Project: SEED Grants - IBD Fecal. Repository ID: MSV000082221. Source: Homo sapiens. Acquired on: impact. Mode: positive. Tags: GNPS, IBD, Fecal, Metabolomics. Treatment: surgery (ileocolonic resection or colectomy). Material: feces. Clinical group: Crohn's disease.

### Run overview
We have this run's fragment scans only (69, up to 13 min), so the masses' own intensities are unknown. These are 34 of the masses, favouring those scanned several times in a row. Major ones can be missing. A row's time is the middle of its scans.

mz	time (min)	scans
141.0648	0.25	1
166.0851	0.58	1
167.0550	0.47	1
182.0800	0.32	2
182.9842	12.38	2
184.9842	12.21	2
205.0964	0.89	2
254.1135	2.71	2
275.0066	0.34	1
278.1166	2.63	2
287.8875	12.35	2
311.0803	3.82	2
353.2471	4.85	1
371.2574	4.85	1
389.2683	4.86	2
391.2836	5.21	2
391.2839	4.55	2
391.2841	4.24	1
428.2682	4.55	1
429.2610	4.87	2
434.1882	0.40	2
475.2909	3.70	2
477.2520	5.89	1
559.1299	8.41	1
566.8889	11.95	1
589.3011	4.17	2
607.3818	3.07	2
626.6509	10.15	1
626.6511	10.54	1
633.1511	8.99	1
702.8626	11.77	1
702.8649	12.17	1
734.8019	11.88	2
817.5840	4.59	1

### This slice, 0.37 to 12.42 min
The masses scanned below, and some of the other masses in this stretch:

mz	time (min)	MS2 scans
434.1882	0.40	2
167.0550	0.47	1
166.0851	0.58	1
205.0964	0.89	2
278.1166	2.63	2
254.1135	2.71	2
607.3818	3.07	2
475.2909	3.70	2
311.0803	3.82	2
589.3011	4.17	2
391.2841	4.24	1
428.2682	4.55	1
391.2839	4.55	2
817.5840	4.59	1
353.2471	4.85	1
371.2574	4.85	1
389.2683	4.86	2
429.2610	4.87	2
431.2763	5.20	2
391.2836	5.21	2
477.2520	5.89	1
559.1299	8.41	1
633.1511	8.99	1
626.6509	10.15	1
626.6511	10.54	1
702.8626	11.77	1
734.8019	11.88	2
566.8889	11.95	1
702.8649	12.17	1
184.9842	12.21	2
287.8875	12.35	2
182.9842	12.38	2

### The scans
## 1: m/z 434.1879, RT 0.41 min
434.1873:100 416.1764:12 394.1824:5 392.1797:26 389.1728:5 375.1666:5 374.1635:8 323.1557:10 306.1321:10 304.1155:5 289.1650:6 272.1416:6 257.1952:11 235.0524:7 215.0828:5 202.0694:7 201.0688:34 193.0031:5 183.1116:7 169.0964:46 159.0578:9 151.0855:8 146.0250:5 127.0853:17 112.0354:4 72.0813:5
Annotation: Likely formula C17H31N5O4S2 ([M+H]+, ion C17H32N5O4S2+). This scan alone may not settle the call. Confidence 0.81.
Annotated peaks: m/z 72.0813 C4H10N+; m/z 127.0853 C6H11N2O+; m/z 151.0855 C8H11N2O+; m/z 159.0578 C6H11N2OS+; m/z 169.0964 C8H13N2O2+; m/z 183.1116 C9H15N2O2+; m/z 235.0524 C11H11N2O2S+; m/z 257.1952 C12H25N4O2+ loss of C5H7NO2S2; m/z 272.1416 C12H22N3O2S+ loss of C5H10N2O2S; m/z 323.1557 C12H27N4O2S2+ loss of C5H5NO2; m/z 374.1635 C15H28N5O2S2+ loss of C2H4O2; m/z 416.1764 C17H30N5O3S2+ loss of H2O; m/z 434.1873 precursor

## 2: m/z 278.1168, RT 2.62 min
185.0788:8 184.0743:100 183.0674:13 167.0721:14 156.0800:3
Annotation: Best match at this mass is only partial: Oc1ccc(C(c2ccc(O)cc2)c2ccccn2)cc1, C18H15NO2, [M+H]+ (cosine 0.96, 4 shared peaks). Ranked ion formulas (unconfirmed): C10H20N3O4S+ 0.17.

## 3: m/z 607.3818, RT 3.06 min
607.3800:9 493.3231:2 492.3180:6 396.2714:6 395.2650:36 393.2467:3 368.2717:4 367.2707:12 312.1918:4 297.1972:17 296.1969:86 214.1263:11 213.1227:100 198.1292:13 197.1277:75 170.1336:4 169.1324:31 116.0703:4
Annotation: Tentatively CC(C)C(NC(=O)C1CCCN1)C(=O)NC(C(=O)NC(C(=O)N1CCCC1C(=O)N1CCCC1C(=O)O)C(C)C)C(C)C or a related isomer (C30H50N6O7, [M+H]+). Confidence 0.65. Class: Polypeptides.
Annotated peaks: m/z 169.1324 C9H17N2O+; m/z 197.1277 C10H17N2O2+; m/z 213.1227 C10H17N2O3+; m/z 607.3800 precursor

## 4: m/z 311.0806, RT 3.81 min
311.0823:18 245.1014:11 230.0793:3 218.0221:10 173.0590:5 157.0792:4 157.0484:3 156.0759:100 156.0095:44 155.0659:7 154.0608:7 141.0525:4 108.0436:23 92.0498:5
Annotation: Likely Sulfadimethoxine, COc1cc(NS(=O)(=O)c2ccc(N)cc2)nc(OC)n1 (C12H14N4O4S, [M+H]+). Confidence 0.79. Class: Benzene and substituted derivatives.
Possible structures for C12H14N4O4S [M+H]+ (probability): 0.79 Sulfadimethoxine, COc1cc(NS(=O)(=O)c2ccc(N)cc2)nc(OC)n1; 0.09 sulphamoprine, COc1cc(OC)nc(NS(=O)(=O)c2ccc(N)cc2)n1; 0.05 Sulfadoxine, COc1ncnc(NS(=O)(=O)c2ccc(N)cc2)c1OC; 0.07 not listed
Annotated peaks: m/z 92.0498 C6H6N+ from *c1ccc(N)cc1; m/z 108.0436 C6H6NO+; m/z 154.0608 C6H8N3O2+ from *Nc1cc(OC)nc(OC)n1; m/z 156.0095 C6H6NO2S+ from *S(=O)(=O)c1ccc(N)cc1; m/z 156.0759 C6H10N3O2+ from *Nc1cc(OC)nc(OC)n1; m/z 218.0221 C6H8N3O4S+ from *S(=O)(=O)Nc1cc(OC)nc(OC)n1; m/z 245.1014 C12H13N4O2+ loss of H2O2S; m/z 311.0823 precursor

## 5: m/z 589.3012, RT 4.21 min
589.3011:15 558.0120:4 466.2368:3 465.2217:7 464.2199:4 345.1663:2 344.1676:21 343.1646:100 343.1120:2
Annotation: [M+H]+ of C33H40N4O6; best candidate, uncertain: C=CC1=C(C)C(CC2=NC(=Cc3[nH]c(CC4NC(=O)C(C)=C4CC)c(C)c3CCC(=O)O)C(CCC(=O)O)=C2C)NC1=O. Confidence 0.58. Class: Tetrapyrroles and derivatives.
Possible structures for C33H40N4O6 [M+H]+ (probability): 0.58 C=CC1=C(C)C(CC2=NC(=Cc3[nH]c(CC4NC(=O)C(C)=C4CC)c(C)c3CCC(=O)O)C(CCC(=O)O)=C2C)NC1=O; 0.42 not listed
Annotated peaks: m/z 464.2199 C31H30NO3+; m/z 465.2217 C28H33O6+ loss of C5H8N4; m/z 589.3011 precursor

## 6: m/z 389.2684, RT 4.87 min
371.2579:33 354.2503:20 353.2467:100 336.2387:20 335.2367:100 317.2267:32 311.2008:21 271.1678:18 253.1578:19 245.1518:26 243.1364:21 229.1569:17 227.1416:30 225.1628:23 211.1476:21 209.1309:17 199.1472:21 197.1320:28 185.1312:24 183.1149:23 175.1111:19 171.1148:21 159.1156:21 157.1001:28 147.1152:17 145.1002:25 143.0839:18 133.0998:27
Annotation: Likely 7-Ketodeoxycholic acid, CC(CCC(=O)O)C1CCC2C3C(=O)CC4CC(O)CCC4(C)C3CC(O)C12C (C24H38O5, [M+H-H2O]+). Confidence 0.74. Class: Steroids and steroid derivatives.
Possible structures (probability): 0.74 7-Ketodeoxycholic acid, CC(CCC(=O)O)C1CCC2C3C(=O)CC4CC(O)CCC4(C)C3CC(O)C12C as [M+H-H2O]+; 0.04 9(11),(5beta)-Cholenic acid-3alpha-ol-12-one, CC(CCC(=O)O)C1CCC2C3CCC4CC(O)CCC4(C)C3=CC(=O)C12C as [M+H]+; 0.22 not listed
Annotated peaks: m/z 133.0998 C10H13+; m/z 143.0839 C11H11+; m/z 145.1002 C11H13+; m/z 147.1152 C11H15+; m/z 157.1001 C12H13+; m/z 159.1156 C12H15+; m/z 171.1148 C13H15+; m/z 175.1111 C12H15O+; m/z 183.1149 C14H15+; m/z 185.1312 C14H17+; m/z 197.1320 C15H17+ loss of C9H20O4; m/z 199.1472 C15H19+ loss of C9H18O4; m/z 209.1309 C16H17+; m/z 211.1476 C16H19+ loss of C8H18O4; m/z 225.1628 C17H21+ loss of C7H16O4; m/z 227.1416 C16H19O+ loss of C8H18O3; m/z 229.1569 C16H21O+ loss of C8H16O3; m/z 243.1364 C16H19O2+ loss of C8H18O2; m/z 245.1518 C16H21O2+ loss of C8H16O2; m/z 271.1678 C18H23O2+ loss of C6H14O2; m/z 311.2008 C21H27O2+; m/z 317.2267 C24H29+; m/z 335.2367 C24H31O+ loss of 3 H2O; m/z 353.2467 C24H33O2+ loss of 2 H2O; m/z 371.2579 C24H35O3+ loss of H2O

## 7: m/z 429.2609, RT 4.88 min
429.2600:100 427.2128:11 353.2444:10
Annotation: Composition C24H38NaO5+; not identified further. This scan alone may not settle the call.

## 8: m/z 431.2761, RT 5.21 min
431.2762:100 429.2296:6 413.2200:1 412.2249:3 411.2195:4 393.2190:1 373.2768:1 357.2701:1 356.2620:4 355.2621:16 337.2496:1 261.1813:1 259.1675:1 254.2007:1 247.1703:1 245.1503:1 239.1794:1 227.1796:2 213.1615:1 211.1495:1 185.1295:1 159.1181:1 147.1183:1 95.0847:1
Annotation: Composition C24H40NaO5+; not identified further. This scan alone may not settle the call.

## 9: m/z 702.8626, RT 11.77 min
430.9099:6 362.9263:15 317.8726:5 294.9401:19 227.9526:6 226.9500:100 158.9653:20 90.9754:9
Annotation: Likely salt cluster ion. This scan alone may not settle the call. Confidence 0.71.

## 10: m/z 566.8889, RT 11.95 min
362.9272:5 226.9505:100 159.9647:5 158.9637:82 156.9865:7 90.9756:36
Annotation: Likely salt cluster ion. Confidence 0.80.

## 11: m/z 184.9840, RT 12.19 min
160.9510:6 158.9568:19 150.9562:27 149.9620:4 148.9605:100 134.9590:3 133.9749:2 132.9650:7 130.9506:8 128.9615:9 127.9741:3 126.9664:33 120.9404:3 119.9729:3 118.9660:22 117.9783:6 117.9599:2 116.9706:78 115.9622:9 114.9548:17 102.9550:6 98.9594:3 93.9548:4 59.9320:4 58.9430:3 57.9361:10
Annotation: Likely inorganic or metal-containing ion. Confidence 0.80.

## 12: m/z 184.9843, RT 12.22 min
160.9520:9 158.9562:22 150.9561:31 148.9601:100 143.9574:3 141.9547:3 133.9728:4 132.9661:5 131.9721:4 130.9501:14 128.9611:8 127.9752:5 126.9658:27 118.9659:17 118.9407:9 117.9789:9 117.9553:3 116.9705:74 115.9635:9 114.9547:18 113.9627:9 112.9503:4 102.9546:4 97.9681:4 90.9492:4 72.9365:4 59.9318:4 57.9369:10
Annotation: Likely inorganic or metal-containing ion. Confidence 0.80.

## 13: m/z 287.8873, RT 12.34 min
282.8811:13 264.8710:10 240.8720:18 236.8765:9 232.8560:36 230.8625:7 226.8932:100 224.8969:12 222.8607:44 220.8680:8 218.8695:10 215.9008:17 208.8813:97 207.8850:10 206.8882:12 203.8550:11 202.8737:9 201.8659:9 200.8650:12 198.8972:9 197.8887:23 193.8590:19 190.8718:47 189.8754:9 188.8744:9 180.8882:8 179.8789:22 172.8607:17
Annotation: Likely inorganic or metal-containing ion. Confidence 0.80.

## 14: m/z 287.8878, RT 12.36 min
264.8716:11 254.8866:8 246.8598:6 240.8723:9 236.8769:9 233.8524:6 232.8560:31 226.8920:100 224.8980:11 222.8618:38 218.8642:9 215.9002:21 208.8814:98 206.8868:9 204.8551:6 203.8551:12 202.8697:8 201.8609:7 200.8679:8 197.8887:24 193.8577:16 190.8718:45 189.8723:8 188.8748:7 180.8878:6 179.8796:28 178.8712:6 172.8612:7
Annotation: Likely inorganic or metal-containing ion. Confidence 0.80.

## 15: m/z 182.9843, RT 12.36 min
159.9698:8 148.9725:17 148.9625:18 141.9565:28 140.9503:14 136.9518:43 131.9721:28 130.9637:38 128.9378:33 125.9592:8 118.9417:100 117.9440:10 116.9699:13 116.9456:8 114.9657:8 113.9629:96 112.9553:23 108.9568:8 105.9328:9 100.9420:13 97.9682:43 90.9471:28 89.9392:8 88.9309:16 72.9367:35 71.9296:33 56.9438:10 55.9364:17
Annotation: Likely inorganic or metal-containing ion. Confidence 0.80.

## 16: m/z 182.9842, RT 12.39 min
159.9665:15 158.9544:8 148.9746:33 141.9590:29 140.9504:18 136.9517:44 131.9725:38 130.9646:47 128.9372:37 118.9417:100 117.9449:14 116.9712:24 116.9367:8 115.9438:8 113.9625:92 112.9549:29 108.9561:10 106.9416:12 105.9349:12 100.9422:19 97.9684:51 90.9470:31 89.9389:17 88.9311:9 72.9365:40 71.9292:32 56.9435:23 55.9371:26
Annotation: Likely inorganic or metal-containing ion. Confidence 0.80.

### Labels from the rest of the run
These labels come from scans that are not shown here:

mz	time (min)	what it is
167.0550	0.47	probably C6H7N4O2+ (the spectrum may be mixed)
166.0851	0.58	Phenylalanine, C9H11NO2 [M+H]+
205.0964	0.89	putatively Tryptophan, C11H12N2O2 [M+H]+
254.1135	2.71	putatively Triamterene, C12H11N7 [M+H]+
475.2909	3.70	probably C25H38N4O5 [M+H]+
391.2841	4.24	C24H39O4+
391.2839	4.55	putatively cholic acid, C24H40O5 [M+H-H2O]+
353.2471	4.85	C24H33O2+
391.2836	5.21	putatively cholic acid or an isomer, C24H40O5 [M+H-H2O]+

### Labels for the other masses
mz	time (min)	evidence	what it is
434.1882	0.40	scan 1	probably C17H31N5O4S2 [M+H]+
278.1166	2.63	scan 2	unlabelled
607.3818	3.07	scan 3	tentatively CC(C)C(NC(=O)C1CCCN1)C(=O)NC(C(=O)NC(C(=O)N1CCCC1C(=O)N1CCCC1C(=O)O)C(C)C)C(C)C or an isomer, C30H50N6O7 [M+H]+
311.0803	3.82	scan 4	likely Sulfadimethoxine, C12H14N4O4S [M+H]+, often an added standard
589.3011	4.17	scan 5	tentatively C=CC1=C(C)C(CC2=NC(=Cc3[nH]c(CC4NC(=O)C(C)=C4CC)c(C)c3CCC(=O)O)C(CCC(=O)O)=C2C)NC1=O, C33H40N4O6 [M+H]+
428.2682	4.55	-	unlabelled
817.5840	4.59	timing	probably [2M+H]+ of the molecule that gives 391.2839 (putatively cholic acid)
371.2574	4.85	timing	probably [M+H-2H2O]+ of the molecule that gives 389.2683 (likely 7-Ketodeoxycholic acid)
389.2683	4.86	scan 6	likely 7-Ketodeoxycholic acid, C24H38O5 [M+H-H2O]+
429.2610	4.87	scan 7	probably C24H38NaO5+
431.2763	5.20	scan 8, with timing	probably [M+Na]+ of the molecule that gives 391.2836 (putatively cholic acid or an isomer)
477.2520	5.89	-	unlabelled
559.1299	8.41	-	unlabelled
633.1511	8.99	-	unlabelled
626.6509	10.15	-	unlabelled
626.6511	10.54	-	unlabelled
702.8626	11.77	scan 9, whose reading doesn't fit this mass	unlabelled
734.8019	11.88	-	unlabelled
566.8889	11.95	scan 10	probably a salt cluster ion
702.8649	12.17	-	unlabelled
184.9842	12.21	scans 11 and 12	probably an inorganic or metal-containing ion
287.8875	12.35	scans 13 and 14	probably an inorganic or metal-containing ion
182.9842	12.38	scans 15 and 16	probably an inorganic or metal-containing ion

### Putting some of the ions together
- At 4.55 min, 2 masses probably come from one molecule, putatively cholic acid (C24H40O5): 391.2839 [M+H-H2O]+ and 817.5840 [2M+H]+.
- At 4.86 min, 2 masses probably come from one molecule, likely 7-Ketodeoxycholic acid (C24H38O5): 389.2683 [M+H-H2O]+ and 371.2574 [M+H-2H2O]+.
- At 5.21 min, 2 masses probably come from one molecule, putatively cholic acid or an isomer (C24H40O5): 391.2836 [M+H-H2O]+ and 431.2763 [M+Na]+.